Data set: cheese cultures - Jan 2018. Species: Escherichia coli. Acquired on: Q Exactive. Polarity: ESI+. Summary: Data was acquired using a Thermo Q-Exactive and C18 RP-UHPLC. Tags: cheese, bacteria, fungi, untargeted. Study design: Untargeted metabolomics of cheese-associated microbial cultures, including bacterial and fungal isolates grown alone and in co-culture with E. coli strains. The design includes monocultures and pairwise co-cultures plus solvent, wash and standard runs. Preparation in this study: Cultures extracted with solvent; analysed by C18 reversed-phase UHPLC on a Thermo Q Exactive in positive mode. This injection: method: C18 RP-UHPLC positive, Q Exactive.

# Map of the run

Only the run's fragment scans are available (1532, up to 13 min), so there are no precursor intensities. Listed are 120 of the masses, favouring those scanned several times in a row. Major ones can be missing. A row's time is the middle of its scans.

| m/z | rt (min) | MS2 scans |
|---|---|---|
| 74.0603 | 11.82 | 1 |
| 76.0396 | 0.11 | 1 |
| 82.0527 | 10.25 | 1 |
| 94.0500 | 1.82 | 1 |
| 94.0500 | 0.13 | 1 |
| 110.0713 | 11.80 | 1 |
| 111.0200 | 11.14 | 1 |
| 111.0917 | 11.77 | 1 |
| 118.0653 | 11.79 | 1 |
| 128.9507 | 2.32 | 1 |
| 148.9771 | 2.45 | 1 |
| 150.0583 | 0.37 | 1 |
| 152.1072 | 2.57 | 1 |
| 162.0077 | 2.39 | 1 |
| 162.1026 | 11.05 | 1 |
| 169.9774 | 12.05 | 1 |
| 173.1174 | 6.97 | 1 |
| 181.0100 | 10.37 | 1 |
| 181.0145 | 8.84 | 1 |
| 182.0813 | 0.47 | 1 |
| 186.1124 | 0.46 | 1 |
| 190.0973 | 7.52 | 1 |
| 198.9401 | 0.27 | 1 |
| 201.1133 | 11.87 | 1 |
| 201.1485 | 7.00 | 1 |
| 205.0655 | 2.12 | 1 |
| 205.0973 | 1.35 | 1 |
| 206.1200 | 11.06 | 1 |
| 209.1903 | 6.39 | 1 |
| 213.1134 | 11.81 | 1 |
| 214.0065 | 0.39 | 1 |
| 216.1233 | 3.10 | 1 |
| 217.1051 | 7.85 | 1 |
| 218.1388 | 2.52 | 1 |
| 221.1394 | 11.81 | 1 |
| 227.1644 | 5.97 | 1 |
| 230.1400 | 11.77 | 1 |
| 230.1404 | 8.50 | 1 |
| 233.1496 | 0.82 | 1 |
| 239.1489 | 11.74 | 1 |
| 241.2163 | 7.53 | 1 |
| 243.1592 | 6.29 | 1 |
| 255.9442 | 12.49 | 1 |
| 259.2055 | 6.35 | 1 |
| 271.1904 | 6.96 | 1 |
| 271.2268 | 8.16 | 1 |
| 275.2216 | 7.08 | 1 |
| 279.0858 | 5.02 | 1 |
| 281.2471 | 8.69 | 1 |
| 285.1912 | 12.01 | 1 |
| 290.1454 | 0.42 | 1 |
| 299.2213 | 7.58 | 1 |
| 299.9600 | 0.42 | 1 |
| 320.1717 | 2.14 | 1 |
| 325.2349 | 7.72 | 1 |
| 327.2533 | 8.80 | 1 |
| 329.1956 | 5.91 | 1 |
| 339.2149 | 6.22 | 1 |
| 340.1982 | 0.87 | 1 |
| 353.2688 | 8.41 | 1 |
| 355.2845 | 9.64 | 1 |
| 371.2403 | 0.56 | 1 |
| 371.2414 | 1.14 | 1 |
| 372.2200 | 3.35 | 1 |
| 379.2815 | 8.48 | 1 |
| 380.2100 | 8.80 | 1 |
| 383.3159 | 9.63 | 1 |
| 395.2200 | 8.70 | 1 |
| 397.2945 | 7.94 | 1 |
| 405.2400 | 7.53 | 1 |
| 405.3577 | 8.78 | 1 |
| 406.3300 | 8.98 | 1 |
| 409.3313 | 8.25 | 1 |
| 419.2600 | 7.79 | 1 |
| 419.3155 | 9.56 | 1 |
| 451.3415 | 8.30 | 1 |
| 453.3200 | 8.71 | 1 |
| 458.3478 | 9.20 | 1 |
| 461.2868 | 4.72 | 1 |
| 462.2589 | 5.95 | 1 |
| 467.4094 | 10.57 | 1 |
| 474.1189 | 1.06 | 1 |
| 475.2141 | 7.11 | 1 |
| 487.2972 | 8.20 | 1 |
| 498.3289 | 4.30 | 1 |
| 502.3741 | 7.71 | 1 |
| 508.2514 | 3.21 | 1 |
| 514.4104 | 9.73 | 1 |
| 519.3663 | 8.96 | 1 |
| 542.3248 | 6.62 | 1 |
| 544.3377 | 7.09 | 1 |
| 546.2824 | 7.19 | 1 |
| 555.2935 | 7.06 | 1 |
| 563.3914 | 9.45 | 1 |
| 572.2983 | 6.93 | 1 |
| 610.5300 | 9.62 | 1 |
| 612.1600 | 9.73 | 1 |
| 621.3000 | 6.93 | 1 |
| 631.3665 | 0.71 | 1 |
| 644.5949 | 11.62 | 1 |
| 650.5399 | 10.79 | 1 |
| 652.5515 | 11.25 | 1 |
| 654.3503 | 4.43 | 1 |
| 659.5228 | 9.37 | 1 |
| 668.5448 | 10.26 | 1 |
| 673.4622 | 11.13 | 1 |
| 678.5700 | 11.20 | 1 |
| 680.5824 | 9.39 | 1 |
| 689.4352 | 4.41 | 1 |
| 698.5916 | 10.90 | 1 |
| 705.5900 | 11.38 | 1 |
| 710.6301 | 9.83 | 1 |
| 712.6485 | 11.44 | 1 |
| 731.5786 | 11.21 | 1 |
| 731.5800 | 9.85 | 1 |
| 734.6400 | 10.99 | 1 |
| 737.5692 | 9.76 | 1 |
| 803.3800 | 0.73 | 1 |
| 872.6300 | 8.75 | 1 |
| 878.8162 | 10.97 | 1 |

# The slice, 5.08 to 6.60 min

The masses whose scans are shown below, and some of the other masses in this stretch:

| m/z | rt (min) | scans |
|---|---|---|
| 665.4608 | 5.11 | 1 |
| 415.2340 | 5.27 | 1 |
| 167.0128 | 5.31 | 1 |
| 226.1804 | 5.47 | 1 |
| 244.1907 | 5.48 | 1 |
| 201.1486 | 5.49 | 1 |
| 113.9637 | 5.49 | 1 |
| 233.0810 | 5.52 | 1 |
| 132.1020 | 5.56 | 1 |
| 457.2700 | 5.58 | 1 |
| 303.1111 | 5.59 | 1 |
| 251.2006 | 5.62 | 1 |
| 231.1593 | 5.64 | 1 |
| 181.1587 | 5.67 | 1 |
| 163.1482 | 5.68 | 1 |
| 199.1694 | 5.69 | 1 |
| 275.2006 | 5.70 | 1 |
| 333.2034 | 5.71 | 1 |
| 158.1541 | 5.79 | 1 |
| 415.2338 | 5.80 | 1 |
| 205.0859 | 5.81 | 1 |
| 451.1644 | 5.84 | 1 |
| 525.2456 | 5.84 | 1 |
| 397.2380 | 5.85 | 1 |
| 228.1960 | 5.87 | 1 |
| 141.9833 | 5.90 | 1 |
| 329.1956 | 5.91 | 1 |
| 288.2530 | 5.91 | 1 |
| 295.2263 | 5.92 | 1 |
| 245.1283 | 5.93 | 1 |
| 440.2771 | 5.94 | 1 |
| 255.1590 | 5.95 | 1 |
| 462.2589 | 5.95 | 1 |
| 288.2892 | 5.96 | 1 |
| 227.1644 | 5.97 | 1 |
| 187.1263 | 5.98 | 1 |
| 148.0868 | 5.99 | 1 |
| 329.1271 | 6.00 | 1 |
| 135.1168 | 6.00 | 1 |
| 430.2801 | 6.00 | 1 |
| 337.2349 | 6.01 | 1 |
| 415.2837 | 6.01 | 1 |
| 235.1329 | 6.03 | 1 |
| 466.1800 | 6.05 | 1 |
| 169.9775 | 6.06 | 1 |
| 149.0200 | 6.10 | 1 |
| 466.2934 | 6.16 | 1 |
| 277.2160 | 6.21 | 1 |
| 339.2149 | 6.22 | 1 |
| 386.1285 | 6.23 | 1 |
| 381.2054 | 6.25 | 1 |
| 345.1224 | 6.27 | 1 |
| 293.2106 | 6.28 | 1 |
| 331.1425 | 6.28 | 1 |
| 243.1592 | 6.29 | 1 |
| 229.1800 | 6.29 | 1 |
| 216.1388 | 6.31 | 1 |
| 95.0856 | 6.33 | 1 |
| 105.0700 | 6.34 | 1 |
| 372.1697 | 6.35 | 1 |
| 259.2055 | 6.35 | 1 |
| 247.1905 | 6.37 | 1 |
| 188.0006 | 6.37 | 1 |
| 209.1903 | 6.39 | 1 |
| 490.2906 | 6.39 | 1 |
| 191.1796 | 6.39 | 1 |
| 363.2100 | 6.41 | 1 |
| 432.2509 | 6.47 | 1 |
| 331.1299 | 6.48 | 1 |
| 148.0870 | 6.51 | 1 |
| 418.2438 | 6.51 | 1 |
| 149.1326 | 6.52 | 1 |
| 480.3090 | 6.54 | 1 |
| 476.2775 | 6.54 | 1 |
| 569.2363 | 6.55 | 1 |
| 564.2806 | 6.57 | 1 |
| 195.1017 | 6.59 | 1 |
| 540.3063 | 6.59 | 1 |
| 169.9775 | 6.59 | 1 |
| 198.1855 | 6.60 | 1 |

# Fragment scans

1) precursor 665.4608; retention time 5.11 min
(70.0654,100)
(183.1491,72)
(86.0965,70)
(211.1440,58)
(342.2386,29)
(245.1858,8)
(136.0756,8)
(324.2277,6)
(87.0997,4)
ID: Ion formula probably C34H61N6O7+. (p = 0.82).
Assigned peaks: 70.0654 C4H8N+ | 86.0965 C5H12N+ | 136.0756 C8H10NO+ | 183.1491 C10H19N2O+ | 211.1440 C11H19N2O2+ | 245.1858 C12H25N2O3+ | 324.2277 C17H30N3O3+ | 342.2386 C17H32N3O4+

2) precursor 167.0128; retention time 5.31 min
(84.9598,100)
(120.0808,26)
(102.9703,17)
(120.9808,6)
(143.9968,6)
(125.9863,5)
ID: Likely calcium adduct ion: CaC5H7N2O2+. (p = 0.86)

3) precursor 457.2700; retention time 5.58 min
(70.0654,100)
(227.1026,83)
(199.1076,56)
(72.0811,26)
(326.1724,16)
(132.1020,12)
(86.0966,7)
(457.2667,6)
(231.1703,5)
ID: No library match. Tentative formulas, best first: C26H37N2O5+ 0.78. Under C26H37N2O5+: fragment formulas: 231.1703 C11H23N2O3+, 227.1026 C10H15N2O4+, 199.1076 C9H15N2O3+, 132.1020 C6H14NO2+, 86.0966 C5H12N+, 72.0811 C4H10N+, 70.0654 C4H8N+.

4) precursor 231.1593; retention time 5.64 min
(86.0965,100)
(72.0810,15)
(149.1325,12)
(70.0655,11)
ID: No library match. No confident formula. Small ions: 86.0965 C5H12N+, 72.0810 C4H10N+, 70.0655 C4H8N+. Commonly read as 86.0965 (leucine or isoleucine immonium), though other structures fit.

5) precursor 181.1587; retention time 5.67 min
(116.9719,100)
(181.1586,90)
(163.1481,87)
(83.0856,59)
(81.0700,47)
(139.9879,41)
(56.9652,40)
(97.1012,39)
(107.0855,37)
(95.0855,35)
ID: The ion is C12H21O+. (p = 1.00).
Assigned peaks: 81.0700 C6H9+ | 83.0856 C6H11+ | 95.0855 C7H11+ | 97.1012 C7H13+ | 107.0855 C8H11+ | 163.1481 C12H19+ | 181.1586 C12H21O+ (precursor)

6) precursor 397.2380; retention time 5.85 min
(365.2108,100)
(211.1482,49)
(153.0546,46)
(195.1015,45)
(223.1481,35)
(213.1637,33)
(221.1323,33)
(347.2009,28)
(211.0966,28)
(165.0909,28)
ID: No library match. Tentative formulas, best first: C25H33O4+ 0.85. Under C25H33O4+: peaks explained: 365.2108 C24H29O3+, 347.2009 C24H27O2+, 223.1481 C17H19+, 221.1323 C17H17+, 213.1637 C16H21+, 211.1482 C16H19+, 211.0966 C11H15O4+, 195.1015 C11H15O3+, 165.0909 C10H13O2+, 153.0546 C8H9O3+. Mass differences fit CH4O to 365.2108.

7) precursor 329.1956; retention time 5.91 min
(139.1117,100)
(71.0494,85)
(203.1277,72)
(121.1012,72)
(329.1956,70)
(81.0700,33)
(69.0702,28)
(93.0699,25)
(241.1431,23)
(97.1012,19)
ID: Ion formula probably C17H29O6+. (p = 0.57).
Chance of each structure for C17H28O6 [M+H]+: Cyclohexane-1,2-dicarboxylic mono carboxyisooctyl ester, CC(CCCOC(=O)C1CCCCC1C(=O)O)CCCC(=O)O 10% | something else 90%
Assigned peaks: 69.0702 C5H9+ | 71.0494 C4H7O+ | 81.0700 C6H9+ | 93.0699 C7H9+ | 97.1012 C7H13+ | 121.1012 C9H13+ | 139.1117 C9H15O+ | 203.1277 C10H19O4+ | 241.1431 C13H21O4+ | 329.1956 C17H29O6+ (precursor)

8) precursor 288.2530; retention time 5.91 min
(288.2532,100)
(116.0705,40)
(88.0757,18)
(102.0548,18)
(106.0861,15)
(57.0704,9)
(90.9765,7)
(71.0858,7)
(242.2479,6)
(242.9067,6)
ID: Likely formula C16H33NO3 ([M+H]+, ion C16H34NO3+). (p = 0.83). Likely class: Carboxylic acids and derivatives.
Assigned peaks: 57.0704 C4H9+ | 71.0858 C5H11+ | 88.0757 C4H10NO+ | 102.0548 C4H8NO2+ | 106.0861 C4H12NO2+ | 116.0705 C5H10NO2+ | 242.2479 C15H32NO+ | 288.2532 C16H34NO3+ (precursor)

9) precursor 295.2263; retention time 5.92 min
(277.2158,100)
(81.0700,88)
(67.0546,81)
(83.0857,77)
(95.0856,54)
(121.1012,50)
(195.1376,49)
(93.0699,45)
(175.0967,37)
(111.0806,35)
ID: The ion is C18H31O3+. (p = 1.00).
Assigned peaks: 67.0546 C5H7+ | 81.0700 C6H9+ | 83.0857 C6H11+ | 93.0699 C7H9+ | 95.0856 C7H11+ | 111.0806 C7H11O+ | 121.1012 C9H13+ | 195.1376 C12H19O2+ | 277.2158 C18H29O2+

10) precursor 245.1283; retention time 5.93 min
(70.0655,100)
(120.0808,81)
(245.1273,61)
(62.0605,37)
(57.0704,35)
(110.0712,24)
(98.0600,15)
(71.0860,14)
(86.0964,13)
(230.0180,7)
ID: The ion is C14H17N2O2+. (p = 0.99). Likely class: Carboxylic acids and derivatives.
Assigned peaks: 57.0704 C4H9+ | 62.0605 C2H8NO+ | 70.0655 C4H8N+ | 71.0860 C5H11+ | 86.0964 C5H12N+ | 98.0600 C5H8NO+ | 120.0808 C8H10N+ | 245.1273 C14H17N2O2+ (precursor)

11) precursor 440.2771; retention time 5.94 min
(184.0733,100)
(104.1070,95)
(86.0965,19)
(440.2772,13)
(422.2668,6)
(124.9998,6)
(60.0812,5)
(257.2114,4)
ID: Level 3: LPC 12:0 | C20H42NO7P | [M+H]+.
Assigned peaks: 60.0812 C3H10N+ | 86.0965 C5H12N+ | 104.1070 C5H14NO+ | 124.9998 C2H6O4P+ | 184.0733 C5H15NO4P+ | 257.2114 C15H29O3+ | 422.2668 C20H41NO6P+ | 440.2772 C20H43NO7P+ (precursor)

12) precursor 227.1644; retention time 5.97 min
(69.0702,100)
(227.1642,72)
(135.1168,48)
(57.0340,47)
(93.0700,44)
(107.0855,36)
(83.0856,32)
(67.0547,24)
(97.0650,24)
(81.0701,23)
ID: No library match. No confident formula. Small ions: 135.1168 C10H15+, 107.0855 C8H11+, 97.0650 C6H9O+, 93.0700 C7H9+, 83.0856 C6H11+, 81.0701 C6H9+, 69.0702 C5H9+, 67.0547 C5H7+, 57.0340 C3H5O+.

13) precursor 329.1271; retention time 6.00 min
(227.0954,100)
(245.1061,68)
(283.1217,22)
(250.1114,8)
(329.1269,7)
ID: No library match. Tentative formulas, best first: C13H21N4O4S+ 0.08. Mass differences fit CH2O2 to 283.1217.

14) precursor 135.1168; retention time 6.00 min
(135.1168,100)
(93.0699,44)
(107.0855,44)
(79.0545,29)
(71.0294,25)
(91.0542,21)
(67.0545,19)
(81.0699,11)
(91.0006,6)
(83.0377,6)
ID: The ion is C10H15+. (p = 0.99).
Assigned peaks: 67.0545 C5H7+ | 79.0545 C6H7+ | 81.0699 C6H9+ | 91.0542 C7H7+ | 93.0699 C7H9+ | 107.0855 C8H11+ | 135.1168 C10H15+ (precursor)

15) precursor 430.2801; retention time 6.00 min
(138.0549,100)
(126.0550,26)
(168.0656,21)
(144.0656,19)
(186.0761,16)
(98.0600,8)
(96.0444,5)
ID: The ion is C22H40NO7+. (p = 0.99). Likely class: Organooxygen compounds.
Chance of each structure for C22H41NO8 [M+H-H2O]+: CCCCCCCCCCCC(O)CC(=O)OC1C(O)C(CO)OC(O)C1NC(C)=O 9% | something else 91%
Assigned peaks: 96.0444 C5H6NO+ | 98.0600 C5H8NO+ | 126.0550 C6H8NO2+ | 138.0549 C7H8NO2+ | 144.0656 C6H10NO3+ | 168.0656 C8H10NO3+ | 186.0761 C8H12NO4+

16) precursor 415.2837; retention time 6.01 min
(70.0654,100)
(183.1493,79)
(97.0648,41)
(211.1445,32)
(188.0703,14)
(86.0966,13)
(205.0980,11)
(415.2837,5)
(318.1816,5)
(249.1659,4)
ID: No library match. No confident formula. Small ions: 97.0648 C6H9O+, 86.0966 C5H12N+, 70.0654 C4H8N+. Commonly read as 70.0654 (proline immonium), though other structures fit.

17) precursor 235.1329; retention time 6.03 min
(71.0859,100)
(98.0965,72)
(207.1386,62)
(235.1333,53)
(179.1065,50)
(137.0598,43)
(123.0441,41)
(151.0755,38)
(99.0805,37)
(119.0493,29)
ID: The ion is C14H19O3+. (p = 0.99).
Assigned peaks: 71.0859 C5H11+ | 99.0805 C6H11O+ | 119.0493 C8H7O+ | 123.0441 C7H7O2+ | 137.0598 C8H9O2+ | 151.0755 C9H11O2+ | 179.1065 C11H15O2+ | 207.1386 C13H19O2+ | 235.1333 C14H19O3+ (precursor)

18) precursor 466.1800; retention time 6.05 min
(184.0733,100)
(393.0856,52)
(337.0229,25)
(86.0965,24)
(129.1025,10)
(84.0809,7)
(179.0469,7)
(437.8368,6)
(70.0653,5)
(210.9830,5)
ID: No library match. No confident formula. Small ions: 129.1025 C6H13N2O+, 86.0965 C5H12N+, 84.0809 C5H10N+, 70.0653 C4H8N+.

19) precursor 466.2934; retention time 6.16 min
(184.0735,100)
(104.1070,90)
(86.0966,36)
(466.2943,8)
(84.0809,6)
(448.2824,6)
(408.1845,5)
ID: [M+H]+ of LPC 14:1, C22H44NO7P (rule-based lipid annotation).
Assigned peaks: 84.0809 C5H10N+ | 86.0966 C5H12N+ | 104.1070 C5H14NO+ | 184.0735 C5H15NO4P+ | 448.2824 C22H43NO6P+ | 466.2943 C22H45NO7P+ (precursor)

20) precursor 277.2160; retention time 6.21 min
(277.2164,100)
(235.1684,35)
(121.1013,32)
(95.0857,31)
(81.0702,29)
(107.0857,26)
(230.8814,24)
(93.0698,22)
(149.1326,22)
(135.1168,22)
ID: The ion is best explained as C18H29O2+.
Assigned peaks: 81.0702 C6H9+ | 93.0698 C7H9+ | 95.0857 C7H11+ | 107.0857 C8H11+ | 121.1013 C9H13+ | 135.1168 C10H15+ | 149.1326 C11H17+ | 235.1684 C15H23O2+ | 277.2164 C18H29O2+ (precursor)

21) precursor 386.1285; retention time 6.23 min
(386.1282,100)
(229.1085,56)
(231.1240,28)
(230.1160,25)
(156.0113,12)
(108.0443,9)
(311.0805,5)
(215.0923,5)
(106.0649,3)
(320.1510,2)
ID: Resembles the [M+H]+ spectrum of Sulfapyrazole (Cc1cc(NS(=O)(=O)c2ccc(N)cc2)n(-c2ccccc2)n1, m/z 329.1067); the precursor differs by +C2H3NO. So [M+H]+ of C18H19N5O3S. Treat the relationship as a lead only.
Assigned peaks: 106.0649 C7H8N+ | 108.0443 C6H6NO+ | 156.0113 C6H6NO2S+ | 215.0923 C11H11N4O+ | 229.1085 C12H13N4O+ | 230.1160 C12H14N4O+• | 231.1240 C12H15N4O+ | 386.1282 C18H20N5O3S+ (precursor)

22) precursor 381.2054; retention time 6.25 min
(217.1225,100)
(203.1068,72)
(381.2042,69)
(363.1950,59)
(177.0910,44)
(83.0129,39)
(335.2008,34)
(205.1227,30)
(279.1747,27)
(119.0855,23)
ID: The ion is C24H29O4+. (p = 1.00).
Assigned peaks: 83.0129 C4H3O2+ | 119.0855 C9H11+ | 177.0910 C11H13O2+ | 203.1068 C13H15O2+ | 205.1227 C13H17O2+ | 217.1225 C14H17O2+ | 279.1747 C20H23O+ | 335.2008 C23H27O2+ | 363.1950 C24H27O3+ | 381.2042 C24H29O4+ (precursor)

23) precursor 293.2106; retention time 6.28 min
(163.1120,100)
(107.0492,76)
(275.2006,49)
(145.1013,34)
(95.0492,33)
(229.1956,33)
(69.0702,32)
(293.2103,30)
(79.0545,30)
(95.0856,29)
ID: Level 4: C18H29O3+.
Assigned peaks: 69.0702 C5H9+ | 79.0545 C6H7+ | 95.0492 C6H7O+ | 95.0856 C7H11+ | 107.0492 C7H7O+ | 145.1013 C11H13+ | 163.1120 C11H15O+ | 229.1956 C17H25+ | 275.2006 C18H27O2+ | 293.2103 C18H29O3+ (precursor)

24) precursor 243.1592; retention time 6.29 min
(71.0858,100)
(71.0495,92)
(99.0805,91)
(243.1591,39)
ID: The ion is C13H23O4+. (p = 1.00).
Chance of each structure for C13H24O5 [M+H-H2O]+: (3-butanoyloxy-2-hydroxypropyl) hexanoate, CCCCCC(=O)OCC(O)COC(=O)CCC 12% | (1-butanoyloxy-3-hydroxypropan-2-yl) hexanoate, CCCCCC(=O)OC(CO)COC(=O)CCC (in silico) 4% | something else 84%
Assigned peaks: 71.0495 C4H7O+ | 71.0858 C5H11+ | 99.0805 C6H11O+ | 243.1591 C13H23O4+ (precursor)

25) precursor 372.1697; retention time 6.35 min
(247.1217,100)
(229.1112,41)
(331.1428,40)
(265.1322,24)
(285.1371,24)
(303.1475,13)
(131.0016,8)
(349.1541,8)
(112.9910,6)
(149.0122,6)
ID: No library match. No confident formula.

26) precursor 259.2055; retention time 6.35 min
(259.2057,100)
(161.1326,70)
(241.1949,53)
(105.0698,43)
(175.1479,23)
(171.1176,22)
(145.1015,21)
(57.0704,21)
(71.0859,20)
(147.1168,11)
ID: The ion is C18H27O+. (p = 1.00).
Assigned peaks: 57.0704 C4H9+ | 71.0859 C5H11+ | 105.0698 C8H9+ | 145.1015 C11H13+ | 147.1168 C11H15+ | 161.1326 C12H17+ | 171.1176 C13H15+ | 175.1479 C13H19+ | 241.1949 C18H25+ | 259.2057 C18H27O+ (precursor)

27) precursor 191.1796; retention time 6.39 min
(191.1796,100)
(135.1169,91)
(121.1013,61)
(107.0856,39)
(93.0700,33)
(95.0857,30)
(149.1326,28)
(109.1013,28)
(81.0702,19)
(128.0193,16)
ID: The ion is C14H23+. (p = 1.00).
Assigned peaks: 81.0702 C6H9+ | 93.0700 C7H9+ | 95.0857 C7H11+ | 107.0856 C8H11+ | 109.1013 C8H13+ | 121.1013 C9H13+ | 135.1169 C10H15+ | 149.1326 C11H17+ | 191.1796 C14H23+ (precursor)

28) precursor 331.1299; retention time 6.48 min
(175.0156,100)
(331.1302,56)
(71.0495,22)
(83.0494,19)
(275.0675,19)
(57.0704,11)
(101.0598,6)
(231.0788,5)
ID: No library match. Tentative formulas, best first: C15H24O6P+ 0.36; C20H20NaO3+ 0.13. Mass differences fit C4H8 to 275.0675. Small ions: 101.0598 C5H9O2+, 83.0494 C5H7O+, 71.0495 C4H7O+, 57.0704 C4H9+.

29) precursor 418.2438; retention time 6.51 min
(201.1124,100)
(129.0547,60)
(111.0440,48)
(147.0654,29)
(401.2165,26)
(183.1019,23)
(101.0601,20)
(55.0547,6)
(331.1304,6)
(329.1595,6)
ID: [M+NH4]+ of C20H32O8. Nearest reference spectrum (AA-BD)2 cylic, O=C1CCCCC(=O)OCCCCOC(=O)CCCCC(=O)OCCCCO1; the fit is partial, so an isomer is as likely.
Assigned peaks: 55.0547 C4H7+ | 101.0601 C5H9O2+ | 111.0440 C6H7O2+ | 129.0547 C6H9O3+ | 147.0654 C6H11O4+ | 183.1019 C10H15O3+ | 201.1124 C10H17O4+ | 401.2165 C20H33O8+

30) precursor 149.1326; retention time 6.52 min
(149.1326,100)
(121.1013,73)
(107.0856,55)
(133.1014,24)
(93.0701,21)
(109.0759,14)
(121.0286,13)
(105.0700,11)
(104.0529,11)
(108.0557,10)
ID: The ion is C11H17+. (p = 1.00).
Assigned peaks: 93.0701 C7H9+ | 105.0700 C8H9+ | 107.0856 C8H11+ | 121.1013 C9H13+ | 133.1014 C10H13+ | 149.1326 C11H17+ (precursor)

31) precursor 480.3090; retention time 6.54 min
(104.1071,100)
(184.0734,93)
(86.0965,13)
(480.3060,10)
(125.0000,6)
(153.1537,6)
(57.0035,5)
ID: Level 3: LPC 15:1 | C23H46NO7P | [M+H]+.
Assigned peaks: 86.0965 C5H12N+ | 104.1071 C5H14NO+ | 125.0000 C2H6O4P+ | 184.0734 C5H15NO4P+ | 480.3060 C23H47NO7P+ (precursor)

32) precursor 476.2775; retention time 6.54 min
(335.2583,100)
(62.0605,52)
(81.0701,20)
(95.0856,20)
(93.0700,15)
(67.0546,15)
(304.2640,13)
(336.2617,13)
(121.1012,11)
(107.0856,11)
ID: [M+H]+ of LPE 18:3, C23H42NO7P (rule-based lipid annotation).
Assigned peaks: 62.0605 C2H8NO+ | 67.0546 C5H7+ | 81.0701 C6H9+ | 93.0700 C7H9+ | 95.0856 C7H11+ | 107.0856 C8H11+ | 121.1012 C9H13+ | 304.2640 C20H34NO+ | 335.2583 C21H35O3+

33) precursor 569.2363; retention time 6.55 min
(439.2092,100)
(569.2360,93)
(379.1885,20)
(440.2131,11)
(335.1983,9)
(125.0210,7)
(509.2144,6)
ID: Likely formula C29H38O10 ([M+Na]+, ion C29H38NaO10+). (p = 0.99). Likely class: Prenol lipids.
Assigned peaks: 125.0210 C4H6NaO3+ | 335.1983 C21H28NaO2+ | 379.1885 C22H28NaO4+ | 439.2092 C24H32NaO6+ | 509.2144 C27H34NaO8+ | 569.2360 C29H38NaO10+ (precursor)

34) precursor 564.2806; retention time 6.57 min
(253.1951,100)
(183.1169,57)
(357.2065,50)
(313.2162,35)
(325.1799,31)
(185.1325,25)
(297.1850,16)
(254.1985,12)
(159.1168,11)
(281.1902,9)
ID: Elutes with scan 33, and the two masses fit one molecule, C29H38O10, as [M+Na]+ there and [M+NH4]+ here. The ion is then C29H42NO10+.
Assigned peaks: 159.1168 C12H15+ | 183.1169 C14H15+ | 185.1325 C14H17+ | 253.1951 C19H25+ | 281.1902 C20H25O+ | 297.1850 C20H25O2+ | 313.2162 C21H29O2+ | 325.1799 C21H25O3+ | 357.2065 C22H29O4+

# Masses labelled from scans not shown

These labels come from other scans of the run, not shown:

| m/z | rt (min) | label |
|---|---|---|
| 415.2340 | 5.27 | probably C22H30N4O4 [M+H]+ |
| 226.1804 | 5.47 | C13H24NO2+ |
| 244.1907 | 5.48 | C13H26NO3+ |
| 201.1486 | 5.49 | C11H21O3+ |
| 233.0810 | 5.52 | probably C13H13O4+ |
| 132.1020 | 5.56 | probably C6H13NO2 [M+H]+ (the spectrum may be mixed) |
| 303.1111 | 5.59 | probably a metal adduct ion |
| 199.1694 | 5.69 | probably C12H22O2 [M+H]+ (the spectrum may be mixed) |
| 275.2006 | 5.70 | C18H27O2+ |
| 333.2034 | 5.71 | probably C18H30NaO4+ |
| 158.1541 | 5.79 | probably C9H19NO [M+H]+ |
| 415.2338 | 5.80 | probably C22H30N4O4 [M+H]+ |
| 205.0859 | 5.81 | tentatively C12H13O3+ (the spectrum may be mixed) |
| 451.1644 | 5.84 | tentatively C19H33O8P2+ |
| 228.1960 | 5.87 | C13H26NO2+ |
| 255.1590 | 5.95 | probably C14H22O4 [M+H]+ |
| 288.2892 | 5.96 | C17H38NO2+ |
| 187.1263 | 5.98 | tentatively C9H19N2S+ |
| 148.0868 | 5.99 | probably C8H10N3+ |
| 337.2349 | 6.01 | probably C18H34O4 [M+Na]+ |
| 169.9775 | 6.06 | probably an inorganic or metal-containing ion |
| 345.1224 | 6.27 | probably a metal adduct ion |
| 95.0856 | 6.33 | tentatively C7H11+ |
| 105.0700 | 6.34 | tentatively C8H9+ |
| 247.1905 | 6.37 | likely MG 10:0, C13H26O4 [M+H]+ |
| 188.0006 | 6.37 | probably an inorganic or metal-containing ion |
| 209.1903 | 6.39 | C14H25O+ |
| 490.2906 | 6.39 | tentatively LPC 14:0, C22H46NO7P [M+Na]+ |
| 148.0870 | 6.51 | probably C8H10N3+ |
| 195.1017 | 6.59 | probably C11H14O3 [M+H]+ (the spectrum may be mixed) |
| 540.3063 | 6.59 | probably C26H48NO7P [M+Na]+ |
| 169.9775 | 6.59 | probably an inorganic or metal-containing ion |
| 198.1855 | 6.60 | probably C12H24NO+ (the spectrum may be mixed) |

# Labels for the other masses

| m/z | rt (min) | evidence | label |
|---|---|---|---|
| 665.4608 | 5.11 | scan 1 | tentatively C34H61N6O7+ |
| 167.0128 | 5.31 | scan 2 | probably a calcium adduct ion |
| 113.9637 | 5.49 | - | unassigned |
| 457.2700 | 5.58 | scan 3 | unassigned |
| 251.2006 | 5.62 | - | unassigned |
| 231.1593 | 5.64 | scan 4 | unassigned |
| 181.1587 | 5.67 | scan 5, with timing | probably [M+H-H2O]+ of the molecule that gives 199.1694 (C12H22O2) |
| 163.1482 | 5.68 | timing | probably [M+H-2H2O]+ of the molecule that gives 199.1694 (C12H22O2) |
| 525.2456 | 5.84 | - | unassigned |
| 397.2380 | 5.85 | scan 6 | unassigned |
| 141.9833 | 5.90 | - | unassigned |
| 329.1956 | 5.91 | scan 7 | tentatively C17H29O6+ |
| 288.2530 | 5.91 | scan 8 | probably C16H33NO3 [M+H]+ |
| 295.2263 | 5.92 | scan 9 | C18H31O3+ |
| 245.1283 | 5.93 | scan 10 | C14H17N2O2+ |
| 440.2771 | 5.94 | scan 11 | LPC 12:0, C20H42NO7P [M+H]+ |
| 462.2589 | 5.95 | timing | probably [M+Na]+ of the molecule that gives 440.2771 (LPC 12:0) |
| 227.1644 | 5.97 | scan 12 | unassigned |
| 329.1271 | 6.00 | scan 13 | unassigned |
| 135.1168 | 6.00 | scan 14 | C10H15+ |
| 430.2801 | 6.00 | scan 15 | C22H40NO7+ |
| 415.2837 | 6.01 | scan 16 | unassigned |
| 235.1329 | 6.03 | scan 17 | C14H19O3+ |
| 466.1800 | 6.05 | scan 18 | unassigned |
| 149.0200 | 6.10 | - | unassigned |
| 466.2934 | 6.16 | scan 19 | LPC 14:1, C22H44NO7P [M+H]+ |
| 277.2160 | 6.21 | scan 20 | C18H29O2+ |
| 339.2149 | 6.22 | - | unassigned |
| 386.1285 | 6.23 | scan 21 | probably C18H19N5O3S [M+H]+ |
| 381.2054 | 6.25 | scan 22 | C24H29O4+ |
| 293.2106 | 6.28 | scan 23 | C18H29O3+ |
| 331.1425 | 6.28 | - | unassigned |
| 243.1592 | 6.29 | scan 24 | C13H23O4+ |
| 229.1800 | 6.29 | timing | probably [M+H-H2O]+ of the molecule that gives 247.1905 (likely MG 10:0) |
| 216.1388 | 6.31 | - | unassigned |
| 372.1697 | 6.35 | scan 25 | unassigned |
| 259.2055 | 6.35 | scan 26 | C18H27O+ |
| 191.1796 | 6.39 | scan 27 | C14H23+ |
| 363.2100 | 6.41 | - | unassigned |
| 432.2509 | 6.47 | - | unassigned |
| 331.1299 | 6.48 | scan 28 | unassigned |
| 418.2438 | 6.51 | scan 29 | tentatively (AA-BD)2 cylic or an isomer, C20H32O8 [M+NH4]+, usually a lab contaminant |
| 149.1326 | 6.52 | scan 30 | C11H17+ |
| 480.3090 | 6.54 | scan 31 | LPC 15:1, C23H46NO7P [M+H]+ |
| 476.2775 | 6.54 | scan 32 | LPE 18:3, C23H42NO7P [M+H]+ |
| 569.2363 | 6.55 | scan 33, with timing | probably [M+Na]+ of the molecule that gives 564.2806 (C29H38O10) |
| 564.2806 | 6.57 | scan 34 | probably C29H38O10 [M+NH4]+ |

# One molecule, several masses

- At 5.69 min, 3 masses probably come from one molecule, C12H22O2: 199.1694 [M+H]+, 181.1587 [M+H-H2O]+ and 163.1482 [M+H-2H2O]+.
- At 5.94 min, 2 masses probably come from one molecule, LPC 12:0 (C20H42NO7P): 440.2771 [M+H]+ and 462.2589 [M+Na]+.
- At 6.37 min, 2 masses probably come from one molecule, likely MG 10:0 (C13H26O4): 247.1905 [M+H]+ and 229.1800 [M+H-H2O]+.
- At 6.57 min, 2 masses probably come from one molecule, C29H38O10: 564.2806 [M+NH4]+ and 569.2363 [M+Na]+.